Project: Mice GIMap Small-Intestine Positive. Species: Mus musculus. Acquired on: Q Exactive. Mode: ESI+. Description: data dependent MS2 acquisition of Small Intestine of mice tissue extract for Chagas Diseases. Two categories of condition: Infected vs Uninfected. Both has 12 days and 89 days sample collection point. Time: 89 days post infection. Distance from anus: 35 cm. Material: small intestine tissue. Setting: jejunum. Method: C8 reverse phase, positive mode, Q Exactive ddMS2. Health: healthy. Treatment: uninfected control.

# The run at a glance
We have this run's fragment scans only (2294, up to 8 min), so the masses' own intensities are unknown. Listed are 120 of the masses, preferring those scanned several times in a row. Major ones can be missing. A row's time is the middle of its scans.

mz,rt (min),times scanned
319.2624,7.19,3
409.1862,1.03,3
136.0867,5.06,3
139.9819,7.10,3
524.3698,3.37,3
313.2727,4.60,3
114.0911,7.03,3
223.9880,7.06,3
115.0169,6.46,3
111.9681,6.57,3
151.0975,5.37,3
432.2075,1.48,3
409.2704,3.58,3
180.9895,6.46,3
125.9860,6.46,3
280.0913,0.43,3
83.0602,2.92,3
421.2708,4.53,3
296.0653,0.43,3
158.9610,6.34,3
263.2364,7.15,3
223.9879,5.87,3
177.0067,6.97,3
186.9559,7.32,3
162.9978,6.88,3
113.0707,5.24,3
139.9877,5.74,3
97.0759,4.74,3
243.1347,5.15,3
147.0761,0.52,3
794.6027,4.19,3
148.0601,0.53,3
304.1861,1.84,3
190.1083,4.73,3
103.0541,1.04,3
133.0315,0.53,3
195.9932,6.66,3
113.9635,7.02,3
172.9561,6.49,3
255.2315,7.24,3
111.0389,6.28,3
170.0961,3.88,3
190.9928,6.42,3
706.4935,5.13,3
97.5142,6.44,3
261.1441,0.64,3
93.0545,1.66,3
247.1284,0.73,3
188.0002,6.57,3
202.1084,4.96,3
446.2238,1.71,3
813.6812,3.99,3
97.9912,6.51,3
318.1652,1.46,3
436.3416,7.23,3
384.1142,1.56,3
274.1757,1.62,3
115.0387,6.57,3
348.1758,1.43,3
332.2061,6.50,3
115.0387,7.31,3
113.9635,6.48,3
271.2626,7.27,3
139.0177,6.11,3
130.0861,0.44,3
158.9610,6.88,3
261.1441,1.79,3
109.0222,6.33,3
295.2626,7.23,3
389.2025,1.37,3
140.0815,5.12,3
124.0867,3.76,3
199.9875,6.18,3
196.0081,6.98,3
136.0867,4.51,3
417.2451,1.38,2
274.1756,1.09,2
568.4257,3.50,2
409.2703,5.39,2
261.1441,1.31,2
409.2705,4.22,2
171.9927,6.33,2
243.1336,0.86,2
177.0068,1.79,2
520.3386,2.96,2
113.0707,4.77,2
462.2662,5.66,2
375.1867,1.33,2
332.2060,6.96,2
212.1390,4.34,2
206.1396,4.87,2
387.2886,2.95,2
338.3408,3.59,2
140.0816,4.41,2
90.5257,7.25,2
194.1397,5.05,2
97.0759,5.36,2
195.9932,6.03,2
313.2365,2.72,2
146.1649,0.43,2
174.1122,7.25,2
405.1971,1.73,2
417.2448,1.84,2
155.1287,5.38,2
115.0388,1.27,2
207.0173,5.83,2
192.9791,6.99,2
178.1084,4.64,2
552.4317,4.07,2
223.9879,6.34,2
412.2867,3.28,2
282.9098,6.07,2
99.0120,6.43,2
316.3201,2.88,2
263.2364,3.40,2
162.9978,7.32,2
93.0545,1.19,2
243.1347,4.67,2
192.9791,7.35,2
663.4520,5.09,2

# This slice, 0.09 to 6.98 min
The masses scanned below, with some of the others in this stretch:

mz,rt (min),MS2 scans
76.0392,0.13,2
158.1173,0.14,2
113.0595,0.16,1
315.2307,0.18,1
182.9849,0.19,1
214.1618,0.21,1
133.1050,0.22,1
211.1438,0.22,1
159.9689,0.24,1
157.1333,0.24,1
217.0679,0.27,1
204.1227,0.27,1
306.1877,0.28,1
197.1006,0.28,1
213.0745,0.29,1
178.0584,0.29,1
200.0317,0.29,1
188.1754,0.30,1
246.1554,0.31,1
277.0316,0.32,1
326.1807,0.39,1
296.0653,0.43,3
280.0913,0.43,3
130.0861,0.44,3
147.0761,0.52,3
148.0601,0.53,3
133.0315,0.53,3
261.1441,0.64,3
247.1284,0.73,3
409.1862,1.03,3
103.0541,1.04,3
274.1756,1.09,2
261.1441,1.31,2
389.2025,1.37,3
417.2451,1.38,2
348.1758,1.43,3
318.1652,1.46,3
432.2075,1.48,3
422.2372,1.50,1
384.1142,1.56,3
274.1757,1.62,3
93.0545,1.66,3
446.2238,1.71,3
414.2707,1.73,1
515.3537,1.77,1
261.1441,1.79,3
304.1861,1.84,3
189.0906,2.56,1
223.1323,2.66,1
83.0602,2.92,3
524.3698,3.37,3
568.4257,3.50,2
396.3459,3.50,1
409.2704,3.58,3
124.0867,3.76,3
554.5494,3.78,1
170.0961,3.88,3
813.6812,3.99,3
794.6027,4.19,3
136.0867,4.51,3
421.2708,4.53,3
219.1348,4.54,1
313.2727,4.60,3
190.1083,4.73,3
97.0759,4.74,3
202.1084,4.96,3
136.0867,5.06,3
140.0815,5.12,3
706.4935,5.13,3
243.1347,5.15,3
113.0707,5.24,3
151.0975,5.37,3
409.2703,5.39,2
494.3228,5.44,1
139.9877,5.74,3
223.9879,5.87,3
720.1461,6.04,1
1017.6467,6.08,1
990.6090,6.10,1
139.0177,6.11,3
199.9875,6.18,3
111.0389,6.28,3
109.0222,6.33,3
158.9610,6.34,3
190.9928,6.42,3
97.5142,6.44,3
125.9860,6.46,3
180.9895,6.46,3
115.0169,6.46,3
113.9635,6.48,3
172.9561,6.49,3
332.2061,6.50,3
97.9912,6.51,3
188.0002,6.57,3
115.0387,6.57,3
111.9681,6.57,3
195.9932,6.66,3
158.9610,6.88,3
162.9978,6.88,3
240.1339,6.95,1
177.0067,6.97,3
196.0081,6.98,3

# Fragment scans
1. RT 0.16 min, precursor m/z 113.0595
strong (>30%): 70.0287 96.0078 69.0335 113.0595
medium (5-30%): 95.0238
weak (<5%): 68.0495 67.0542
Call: C6H9O2+; most likely C6H8O2 as [M+H]+. No structure assigned.

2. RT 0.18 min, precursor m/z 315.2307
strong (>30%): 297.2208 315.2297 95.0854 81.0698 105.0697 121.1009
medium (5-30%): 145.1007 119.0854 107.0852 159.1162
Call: Mass differences fit H2O to 297.2208. Fragments with one fitting formula: 159.1162 C12H15+, 145.1007 C11H13+, 121.1009 C9H13+, 119.0854 C9H11+, 107.0852 C8H11+, 105.0697 C8H9+, 95.0854 C7H11+, 81.0698 C6H9+. No confident formula. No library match.

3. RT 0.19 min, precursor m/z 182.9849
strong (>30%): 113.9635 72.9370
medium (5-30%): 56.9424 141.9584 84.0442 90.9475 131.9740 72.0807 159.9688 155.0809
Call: Reads as iron adduct ion (FeC5H7N2O2+). Estimated probability 0.91.

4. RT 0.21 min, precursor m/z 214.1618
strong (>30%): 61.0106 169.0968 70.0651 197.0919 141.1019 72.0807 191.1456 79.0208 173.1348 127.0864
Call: Best ion formula, uncertain: C12H24NS+. This spectrum alone may not be enough to confirm it. Some main peaks are unassigned, so the spectrum may be mixed.

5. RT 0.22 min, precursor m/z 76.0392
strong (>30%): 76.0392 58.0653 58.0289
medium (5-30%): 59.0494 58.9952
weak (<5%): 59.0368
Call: C2H6NO2+; most likely C2H5NO2 as [M+H]+. No structure assigned.

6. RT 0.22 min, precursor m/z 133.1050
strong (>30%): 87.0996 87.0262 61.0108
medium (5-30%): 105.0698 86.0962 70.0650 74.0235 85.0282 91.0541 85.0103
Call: Ion formula C6H14NO2+; adduct and structure open. The selected precursor is its M+1 isotope peak.

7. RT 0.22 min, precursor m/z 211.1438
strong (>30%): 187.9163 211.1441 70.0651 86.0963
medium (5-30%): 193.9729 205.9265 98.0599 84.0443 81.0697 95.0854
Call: Ion formula C11H19N2O2+; adduct and structure open. Estimated probability 1.00. Class: Carboxylic acids and derivatives.
Peak assignments:
- 211.1441 = precursor
- 98.0599 = C5H8NO+ (C6H11NO lost)
- 95.0854 = C7H11+ (C4H8N2O2 lost)
- 86.0963 = C5H12N+ (C6H7NO2 lost)
- 84.0443 = C4H6NO+ (C7H13NO lost)
- 81.0697 = C6H9+ (C5H10N2O2 lost)
- 70.0651 = C4H8N+ (C7H11NO2 lost)

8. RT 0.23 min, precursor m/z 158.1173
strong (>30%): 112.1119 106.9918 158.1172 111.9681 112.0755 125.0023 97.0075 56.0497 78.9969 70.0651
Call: Ion formula C8H16NO2+; adduct and structure open. A better scan would help confirm this. Estimated probability 0.94.
Peak assignments:
- 158.1172 = precursor
- 112.1119 = C7H14N+ (CH2O2 lost)
- 112.0755 = C6H10NO+ (C2H6O lost)
- 70.0651 = C4H8N+ (C4H8O2 lost)
- 56.0497 = C3H6N+ (C5H10O2 lost)

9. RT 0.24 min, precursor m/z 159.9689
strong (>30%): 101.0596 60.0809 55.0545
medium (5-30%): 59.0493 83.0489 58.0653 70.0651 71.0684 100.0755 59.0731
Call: Reads as iron adduct ion (FeC3H6NO3+). A better scan would help confirm this. Estimated probability 0.95.

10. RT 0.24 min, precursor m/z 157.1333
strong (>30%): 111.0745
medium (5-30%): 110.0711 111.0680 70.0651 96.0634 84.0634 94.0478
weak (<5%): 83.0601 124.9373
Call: Best ion formula, uncertain: C8H17N2O+. A better scan would help confirm this. Some main peaks are unassigned, so the spectrum may be mixed.

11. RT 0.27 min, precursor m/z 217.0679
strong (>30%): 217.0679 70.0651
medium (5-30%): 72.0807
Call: Fragments with one fitting formula: 70.0651 C4H8N+. Possible markers: 70.0651 (proline immonium). No confident formula. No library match.

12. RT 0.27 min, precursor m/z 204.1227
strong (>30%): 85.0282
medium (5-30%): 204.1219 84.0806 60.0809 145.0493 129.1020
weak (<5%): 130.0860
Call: [M+H]+ of Acetylcarnitine (C9H17NO4); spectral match. CC(=O)OC(CC(=O)[O-])C[N+](C)(C)C Shorthand CAR 2:0.
Peak assignments:
- 204.1219 = precursor
- 145.0493 = C6H9O4+ (C3H9N lost)
- 85.0282 = C4H5O2+ acylcarnitine marker
- 84.0806 = C5H10N+ (C4H8O4 lost)
- 60.0809 = C3H10N+ protonated trimethylamine

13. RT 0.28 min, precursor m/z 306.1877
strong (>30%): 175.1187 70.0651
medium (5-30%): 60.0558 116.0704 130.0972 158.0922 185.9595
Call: Fragments with one fitting formula: 70.0651 C4H8N+. Possible markers: 70.0651 (proline immonium). No confident formula. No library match.

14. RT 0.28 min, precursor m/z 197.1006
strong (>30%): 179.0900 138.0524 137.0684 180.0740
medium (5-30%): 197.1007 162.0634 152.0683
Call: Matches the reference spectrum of Arginine. Formula C6H14N4O2, ion [M+Na]+, structure N=C(N)NCCCC(N)C(=O)O.
Peak assignments:
- 197.1007 = precursor
- 180.0740 = C6H11N3NaO2+ (NH3 lost)
- 179.0900 = C6H12N4NaO+ (H2O lost)
- 138.0524 = C5H9NNaO2+ (CH5N3 lost)
- 137.0684 = C5H10N2NaO+ (CH4N2O lost)

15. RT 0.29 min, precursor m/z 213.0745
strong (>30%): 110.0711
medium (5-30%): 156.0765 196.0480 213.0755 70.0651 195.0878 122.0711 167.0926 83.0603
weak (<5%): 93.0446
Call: Elutes with scan 14, and together they fit one molecule, C6H14N4O2, as [M+Na]+ there and [M+K]+ here. [M+K]+ of C6H14N4O2; a weak lead is Arginine, NC(N)=NCCCC(N)C(=O)O or something close to it. Estimated probability 0.57.
Candidates for C6H14N4O2 [M+K]+, with the chance of each:
- Arginine, NC(N)=NCCCC(N)C(=O)O, p=33%
- not listed, p=67%
Peak assignments:
- 213.0755 = precursor
- 196.0480 = C6H11KN3O2+ (NH3 lost)
- 156.0765 = C6H10N3O2+
- 122.0711 = C6H8N3+
- 110.0711 = C5H8N3+
- 93.0446 = C5H5N2+
- 83.0603 = C4H7N2+ (C2H7KN2O2 lost)
- 70.0651 = C4H8N+ (C2H6KN3O2 lost)

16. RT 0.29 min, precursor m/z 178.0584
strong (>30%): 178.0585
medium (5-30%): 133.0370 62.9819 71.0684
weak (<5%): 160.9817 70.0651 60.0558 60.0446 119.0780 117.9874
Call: C6H9N3O2, seen as [M+Na]+; assigned to histidine, NC(Cc1c[nH]cn1)C(=O)O. Estimated probability 0.91. Class: Carboxylic acids and derivatives.
Candidates for C6H9N3O2 [M+Na]+, with the chance of each:
- histidine, NC(Cc1c[nH]cn1)C(=O)O, p=91%
- not listed, p=9%
Peak assignments:
- 178.0585 = precursor
- 133.0370 = C5H6N2NaO+ (CH3NO lost)
- 70.0651 = C4H8N+ (C2HN2NaO2 lost)
- 60.0446 = C2H6NO+ (C4H3N2NaO lost)

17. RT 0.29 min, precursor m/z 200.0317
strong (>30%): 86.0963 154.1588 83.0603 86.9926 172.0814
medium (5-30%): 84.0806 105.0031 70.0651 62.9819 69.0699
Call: Fragments with one fitting formula: 83.0603 C4H7N2+. No confident formula. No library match.

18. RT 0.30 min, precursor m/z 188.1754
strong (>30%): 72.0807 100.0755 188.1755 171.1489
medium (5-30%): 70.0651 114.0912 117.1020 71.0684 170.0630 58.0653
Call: Putatively N1-Acetylspermidine (C9H21N3O, [M+H]+): C(CN)CCNCCCNC(C)=O.
Peak assignments:
- 188.1755 = precursor
- 171.1489 = C9H19N2O+ (NH3 lost)
- 117.1020 = C5H13N2O+ (*NCCCNC(C)=O)
- 114.0912 = C6H12NO+ (C3H10N2 lost)
- 100.0755 = C5H10NO+ (*CCCNC(C)=O)
- 72.0807 = C4H10N+ (*CCCCN)
- 70.0651 = C4H8N+ (C5H14N2O lost)
- 58.0653 = C3H8N+ (C6H14N2O lost)

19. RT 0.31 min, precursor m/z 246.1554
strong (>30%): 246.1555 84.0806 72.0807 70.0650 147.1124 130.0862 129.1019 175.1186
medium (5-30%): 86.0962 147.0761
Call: C9H20N5O3+; most likely C9H19N5O3 as [M+H]+. No structure assigned. Estimated probability 0.96.
Candidates for C9H19N5O3 [M+H]+, with the chance of each:
- alanylarginine, CC(N)C(=O)NC(CCCN=C(N)N)C(=O)O, p=15%
- Arginylalanine, CC(NC(=O)C(N)CCCNC(=N)N)C(=O)O, p=8%
- not listed, p=77%
Peak assignments:
- 246.1555 = precursor
- 175.1186 = C6H15N4O2+ (C3H5NO lost)
- 147.1124 = C6H15N2O2+ (C3H5N3O lost)
- 147.0761 = C5H11N2O3+ (C4H9N3 lost)
- 130.0862 = C6H12NO2+ (C3H8N4O lost)
- 129.1019 = C6H13N2O+ (C3H7N3O2 lost)
- 86.0962 = C5H12N+ (C4H8N4O3 lost)
- 84.0806 = C5H10N+ (C4H10N4O3 lost)
- 72.0807 = C4H10N+ (C5H10N4O3 lost)
- 70.0650 = C4H8N+ (C5H12N4O3 lost)

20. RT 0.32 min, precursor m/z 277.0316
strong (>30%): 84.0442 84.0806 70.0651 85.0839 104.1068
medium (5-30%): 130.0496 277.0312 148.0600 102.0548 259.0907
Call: Likely inorganic or metal-containing ion. A better scan would help confirm this. Estimated probability 0.78.

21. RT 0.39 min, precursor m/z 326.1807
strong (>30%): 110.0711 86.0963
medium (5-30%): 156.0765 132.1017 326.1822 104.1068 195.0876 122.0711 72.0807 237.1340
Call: C14H24N5O4+; most likely C14H23N5O4 as [M+H]+. No structure assigned. Estimated probability 0.96.
Peak assignments:
- 326.1822 = precursor
- 237.1340 = C11H17N4O2+ (C3H7NO2 lost)
- 195.0876 = C8H11N4O2+ (C6H13NO2 lost)
- 156.0765 = C6H10N3O2+ (C8H14N2O2 lost)
- 132.1017 = C6H14NO2+ (C8H10N4O2 lost)
- 122.0711 = C6H8N3+
- 110.0711 = C5H8N3+
- 104.1068 = C5H14NO+
- 86.0963 = C5H12N+
- 72.0807 = C4H10N+

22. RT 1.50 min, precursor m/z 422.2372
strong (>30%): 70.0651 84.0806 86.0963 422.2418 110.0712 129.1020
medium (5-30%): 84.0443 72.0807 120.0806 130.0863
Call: Fragments with one fitting formula: 130.0863 C6H12NO2+, 129.1020 C6H13N2O+, 120.0806 C8H10N+, 110.0712 C5H8N3+, 86.0963 C5H12N+, 84.0806 C5H10N+, 84.0443 C4H6NO+, 72.0807 C4H10N+, 70.0651 C4H8N+. Possible markers: 120.0806 (phenylalanine immonium), 110.0712 (histidine immonium), 86.0963 (leucine or isoleucine immonium). No confident formula. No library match.

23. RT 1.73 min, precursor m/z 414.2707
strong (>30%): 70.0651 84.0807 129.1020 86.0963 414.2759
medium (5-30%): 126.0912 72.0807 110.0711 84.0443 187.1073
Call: C19H36N5O5+; most likely C19H35N5O5 as [M+H]+. No structure assigned. Estimated probability 0.87.
Peak assignments:
- 187.1073 = C8H15N2O3+
- 129.1020 = C6H13N2O+
- 126.0912 = C7H12NO+
- 110.0711 = C5H8N3+
- 86.0963 = C5H12N+
- 84.0807 = C5H10N+
- 84.0443 = C4H6NO+
- 72.0807 = C4H10N+
- 70.0651 = C4H8N+

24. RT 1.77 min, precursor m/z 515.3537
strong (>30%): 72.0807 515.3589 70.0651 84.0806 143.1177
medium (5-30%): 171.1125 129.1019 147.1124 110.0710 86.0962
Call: C24H47N6O6+; most likely C24H46N6O6 as [M+H]+. No structure assigned. Estimated probability 0.98.
Candidates for C24H46N6O6 [M+H]+, with the chance of each:
- CC(N)C(=O)NC(C(=O)NC(C(=O)NC(C(=O)NC(CCCCN)C(=O)O)C(C)C)C(C)C)C(C)C (in silico), p=18%
- not listed, p=82%
Peak assignments:
- 515.3589 = precursor
- 171.1125 = C8H15N2O2+
- 147.1124 = C6H15N2O2+
- 143.1177 = C7H15N2O+
- 129.1019 = C6H13N2O+
- 110.0710 = C5H8N3+
- 86.0962 = C5H12N+
- 84.0806 = C5H10N+
- 72.0807 = C4H10N+
- 70.0651 = C4H8N+

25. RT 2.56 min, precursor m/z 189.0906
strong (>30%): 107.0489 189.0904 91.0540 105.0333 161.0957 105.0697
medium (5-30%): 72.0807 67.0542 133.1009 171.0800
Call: Precursor ion composition C12H13O2+; no structure assigned.
Peak assignments:
- 189.0904 = precursor
- 171.0800 = C12H11O+ (H2O lost)
- 161.0957 = C11H13O+ (CO lost)
- 133.1009 = C10H13+ (C2O2 lost)
- 107.0489 = C7H7O+ (C5H6O lost)
- 105.0697 = C8H9+ (C4H4O2 lost)
- 105.0333 = C7H5O+ (C5H8O lost)
- 91.0540 = C7H7+ (C5H6O2 lost)
- 67.0542 = C5H7+ (C7H6O2 lost)

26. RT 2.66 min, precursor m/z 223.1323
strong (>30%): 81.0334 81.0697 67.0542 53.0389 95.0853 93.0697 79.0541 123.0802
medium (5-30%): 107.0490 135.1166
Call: C13H19O3+ fits the precursor's mass; [M+H]+ of C13H18O3. Structure not assigned.
Peak assignments:
- 135.1166 = C10H15+ (C3H4O3 lost)
- 123.0802 = C8H11O+ (C5H8O2 lost)
- 107.0490 = C7H7O+ (C6H12O2 lost)
- 95.0853 = C7H11+ (C6H8O3 lost)
- 93.0697 = C7H9+ (C6H10O3 lost)
- 81.0697 = C6H9+ (C7H10O3 lost)
- 81.0334 = C5H5O+ (C8H14O2 lost)
- 79.0541 = C6H7+ (C7H12O3 lost)
- 67.0542 = C5H7+ (C8H12O3 lost)
- 53.0389 = C4H5+ (C9H14O3 lost)

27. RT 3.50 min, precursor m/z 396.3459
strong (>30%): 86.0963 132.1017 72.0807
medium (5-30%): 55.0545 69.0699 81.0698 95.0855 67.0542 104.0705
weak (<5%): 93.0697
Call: C24H45NO3, seen as [M+H]+: FA 18:1 amide of leucine.
Peak assignments:
- 132.1017 = C6H14NO2+
- 95.0855 = C7H11+
- 93.0697 = C7H9+
- 86.0963 = C5H12N+
- 81.0698 = C6H9+
- 72.0807 = C4H10N+
- 69.0699 = C5H9+
- 67.0542 = C5H7+
- 55.0545 = C4H7+

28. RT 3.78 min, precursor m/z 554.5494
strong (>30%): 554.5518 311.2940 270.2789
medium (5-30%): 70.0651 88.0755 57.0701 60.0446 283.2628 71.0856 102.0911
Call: Ion formula C35H72NO3+; adduct and structure open. Estimated probability 0.99.
Peak assignments:
- 554.5518 = precursor
- 311.2940 = C20H39O2+
- 283.2628 = C18H35O2+
- 270.2789 = C17H36NO+
- 71.0856 = C5H11+
- 57.0701 = C4H9+

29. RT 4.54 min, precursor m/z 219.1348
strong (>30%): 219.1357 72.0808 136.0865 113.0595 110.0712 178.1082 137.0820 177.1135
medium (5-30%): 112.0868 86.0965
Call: Ion formula C10H15N6+; adduct and structure open. This ion alone may not settle the call. Estimated probability 0.98.
Peak assignments:
- 219.1357 = precursor
- 178.1082 = C8H12N5+ (C2H3N lost)
- 137.0820 = C6H9N4+ (C4H6N2 lost)
- 136.0865 = C7H10N3+ (C3H5N3 lost)
- 112.0868 = C5H10N3+ (C5H5N3 lost)
- 110.0712 = C5H8N3+ (C5H7N3 lost)
- 86.0965 = C5H12N+ (C5H3N5 lost)
- 72.0808 = C4H10N+ (C6H5N5 lost)

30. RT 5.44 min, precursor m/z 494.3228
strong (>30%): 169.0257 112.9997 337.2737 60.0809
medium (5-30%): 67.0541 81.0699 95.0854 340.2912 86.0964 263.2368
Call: Ion formula C24H49NO7P+; adduct and structure open. Estimated probability 0.94. Class: Glycerophospholipids.
Peak assignments:
- 337.2737 = C21H37O3+
- 263.2368 = C18H31O+
- 169.0257 = C4H10O5P+
- 112.9997 = CH6O4P+
- 95.0854 = C7H11+
- 81.0699 = C6H9+
- 67.0541 = C5H7+

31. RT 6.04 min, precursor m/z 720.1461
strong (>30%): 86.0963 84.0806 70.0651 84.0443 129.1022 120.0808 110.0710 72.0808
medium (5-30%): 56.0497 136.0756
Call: Fragments with one fitting formula: 136.0756 C8H10NO+, 129.1022 C6H13N2O+, 120.0808 C8H10N+, 110.0710 C5H8N3+, 86.0963 C5H12N+, 84.0806 C5H10N+, 84.0443 C4H6NO+, 72.0808 C4H10N+, 70.0651 C4H8N+, 56.0497 C3H6N+. Possible markers: 136.0756 (tyrosine immonium), 120.0808 (phenylalanine immonium), 110.0710 (histidine immonium). No confident formula. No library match.

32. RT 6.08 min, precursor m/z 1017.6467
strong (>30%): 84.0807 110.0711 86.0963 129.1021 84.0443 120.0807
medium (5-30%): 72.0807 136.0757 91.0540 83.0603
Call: Fragments with one fitting formula: 136.0757 C8H10NO+, 129.1021 C6H13N2O+, 120.0807 C8H10N+, 110.0711 C5H8N3+, 91.0540 C7H7+, 86.0963 C5H12N+, 84.0807 C5H10N+, 84.0443 C4H6NO+, 83.0603 C4H7N2+, 72.0807 C4H10N+. Possible markers: 136.0757 (tyrosine immonium), 120.0807 (phenylalanine immonium), 110.0711 (histidine immonium). No confident formula. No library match.

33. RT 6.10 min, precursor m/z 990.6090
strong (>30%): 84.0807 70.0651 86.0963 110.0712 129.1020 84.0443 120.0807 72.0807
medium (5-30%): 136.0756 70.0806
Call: Fragments with one fitting formula: 136.0756 C8H10NO+, 129.1020 C6H13N2O+, 120.0807 C8H10N+, 110.0712 C5H8N3+, 86.0963 C5H12N+, 84.0807 C5H10N+, 84.0443 C4H6NO+, 72.0807 C4H10N+, 70.0651 C4H8N+. Possible markers: 136.0756 (tyrosine immonium), 120.0807 (phenylalanine immonium), 110.0712 (histidine immonium). No confident formula. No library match.

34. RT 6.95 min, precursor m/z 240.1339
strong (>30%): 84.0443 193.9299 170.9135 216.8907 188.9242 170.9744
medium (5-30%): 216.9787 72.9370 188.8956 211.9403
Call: Best ion formula, uncertain: C11H18N3O3+. Some main peaks are unassigned, so the spectrum may be mixed.

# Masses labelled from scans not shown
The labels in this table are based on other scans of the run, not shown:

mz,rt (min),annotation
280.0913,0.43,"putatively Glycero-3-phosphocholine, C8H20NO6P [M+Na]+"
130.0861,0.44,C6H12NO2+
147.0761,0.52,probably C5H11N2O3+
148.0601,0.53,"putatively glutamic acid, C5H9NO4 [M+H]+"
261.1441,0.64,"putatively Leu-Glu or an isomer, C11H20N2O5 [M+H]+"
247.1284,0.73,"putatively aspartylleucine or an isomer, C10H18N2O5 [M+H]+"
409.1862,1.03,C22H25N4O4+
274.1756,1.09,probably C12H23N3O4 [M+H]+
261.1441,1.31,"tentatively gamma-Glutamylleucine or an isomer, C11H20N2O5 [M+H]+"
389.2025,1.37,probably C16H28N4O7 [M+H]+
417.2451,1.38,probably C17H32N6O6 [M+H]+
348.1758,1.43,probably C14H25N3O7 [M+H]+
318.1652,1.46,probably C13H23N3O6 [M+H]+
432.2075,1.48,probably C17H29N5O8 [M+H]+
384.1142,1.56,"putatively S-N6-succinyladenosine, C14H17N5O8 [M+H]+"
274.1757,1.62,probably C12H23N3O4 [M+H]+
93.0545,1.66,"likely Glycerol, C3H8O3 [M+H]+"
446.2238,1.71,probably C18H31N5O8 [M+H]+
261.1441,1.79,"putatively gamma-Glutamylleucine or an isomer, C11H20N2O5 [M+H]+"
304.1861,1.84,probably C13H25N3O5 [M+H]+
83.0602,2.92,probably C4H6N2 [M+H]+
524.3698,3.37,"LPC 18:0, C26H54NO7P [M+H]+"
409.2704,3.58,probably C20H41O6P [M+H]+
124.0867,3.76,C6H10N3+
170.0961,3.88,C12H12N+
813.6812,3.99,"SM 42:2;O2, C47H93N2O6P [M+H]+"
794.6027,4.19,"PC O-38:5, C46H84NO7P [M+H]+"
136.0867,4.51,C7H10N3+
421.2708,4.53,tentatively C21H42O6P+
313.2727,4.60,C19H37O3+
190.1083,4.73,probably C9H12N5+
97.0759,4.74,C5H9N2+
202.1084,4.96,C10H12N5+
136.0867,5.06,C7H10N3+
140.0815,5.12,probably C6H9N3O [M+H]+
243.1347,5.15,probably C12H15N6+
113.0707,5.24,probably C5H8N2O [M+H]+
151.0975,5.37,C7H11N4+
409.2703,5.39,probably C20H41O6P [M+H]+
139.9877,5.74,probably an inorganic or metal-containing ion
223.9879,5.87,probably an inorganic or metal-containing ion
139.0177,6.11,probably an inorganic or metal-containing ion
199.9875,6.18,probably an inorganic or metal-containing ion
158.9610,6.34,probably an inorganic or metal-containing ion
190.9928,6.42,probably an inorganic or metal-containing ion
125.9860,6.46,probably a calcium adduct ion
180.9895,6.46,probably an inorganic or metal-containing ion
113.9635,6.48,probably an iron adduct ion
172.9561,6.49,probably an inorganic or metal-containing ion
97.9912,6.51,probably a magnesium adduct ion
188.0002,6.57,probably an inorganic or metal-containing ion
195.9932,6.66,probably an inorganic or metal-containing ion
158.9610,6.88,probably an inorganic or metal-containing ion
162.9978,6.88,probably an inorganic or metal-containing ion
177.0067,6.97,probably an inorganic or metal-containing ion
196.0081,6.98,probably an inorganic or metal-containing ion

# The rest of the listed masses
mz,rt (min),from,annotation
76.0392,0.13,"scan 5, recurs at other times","probably C2H5NO2 [M+H]+ (perhaps background, or a peak's tail)"
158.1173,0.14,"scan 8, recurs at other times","probably C8H16NO2+ (perhaps background, or a peak's tail)"
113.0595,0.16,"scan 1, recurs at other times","probably C6H8O2 [M+H]+ (perhaps background, or a peak's tail)"
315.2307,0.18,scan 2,not assigned
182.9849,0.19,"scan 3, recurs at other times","probably an iron adduct ion (perhaps background, or a peak's tail)"
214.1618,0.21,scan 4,tentatively C12H24NS+ (the spectrum may be mixed)
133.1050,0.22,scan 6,perhaps an isotope peak of C6H14NO2+
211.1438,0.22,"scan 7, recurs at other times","C11H19N2O2+ (perhaps background, or a peak's tail)"
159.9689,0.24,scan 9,probably an iron adduct ion
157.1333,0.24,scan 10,tentatively C8H17N2O+ (the spectrum may be mixed)
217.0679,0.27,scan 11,not assigned
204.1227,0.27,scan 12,"putatively Acetylcarnitine, C9H17NO4 [M+H]+"
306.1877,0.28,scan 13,not assigned
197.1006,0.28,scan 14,"putatively Arginine, C6H14N4O2 [M+Na]+"
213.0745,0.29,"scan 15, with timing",probably [M+K]+ of the molecule that gives 197.1006 (putatively Arginine)
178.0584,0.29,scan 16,"histidine, C6H9N3O2 [M+Na]+"
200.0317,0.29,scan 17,not assigned
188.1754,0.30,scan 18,"putatively N1-Acetylspermidine, C9H21N3O [M+H]+"
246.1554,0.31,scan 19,probably C9H19N5O3 [M+H]+
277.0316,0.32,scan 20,probably an inorganic or metal-containing ion
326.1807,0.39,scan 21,probably C14H23N5O4 [M+H]+
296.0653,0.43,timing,probably [M+K]+ of the molecule that gives 280.0913 (putatively Glycero-3-phosphocholine)
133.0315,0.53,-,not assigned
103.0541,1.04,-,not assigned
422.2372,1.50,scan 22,not assigned
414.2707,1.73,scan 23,probably C19H35N5O5 [M+H]+
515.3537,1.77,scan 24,probably C24H46N6O6 [M+H]+
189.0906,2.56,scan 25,C12H13O2+
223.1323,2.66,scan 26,probably C13H18O3 [M+H]+
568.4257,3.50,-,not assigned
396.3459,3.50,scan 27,"putatively FA 18:1 amide of leucine, C24H45NO3 [M+H]+"
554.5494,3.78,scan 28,C35H72NO3+
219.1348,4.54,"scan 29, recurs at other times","probably C10H15N6+ (perhaps background, or a peak's tail)"
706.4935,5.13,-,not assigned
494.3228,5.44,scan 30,C24H49NO7P+
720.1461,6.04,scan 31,not assigned
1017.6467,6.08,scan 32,not assigned
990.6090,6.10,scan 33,not assigned
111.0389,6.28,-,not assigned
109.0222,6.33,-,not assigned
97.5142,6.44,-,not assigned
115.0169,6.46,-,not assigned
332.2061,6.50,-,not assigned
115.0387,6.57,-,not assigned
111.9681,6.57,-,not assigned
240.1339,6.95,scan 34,tentatively C11H18N3O3+ (the spectrum may be mixed)

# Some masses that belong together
- At 0.28 min, 2 masses probably come from one molecule, putatively Arginine (C6H14N4O2): 197.1006 [M+Na]+ and 213.0745 [M+K]+.
- At 0.43 min, 2 masses probably come from one molecule, putatively Glycero-3-phosphocholine (C8H20NO6P): 280.0913 [M+Na]+ and 296.0653 [M+K]+.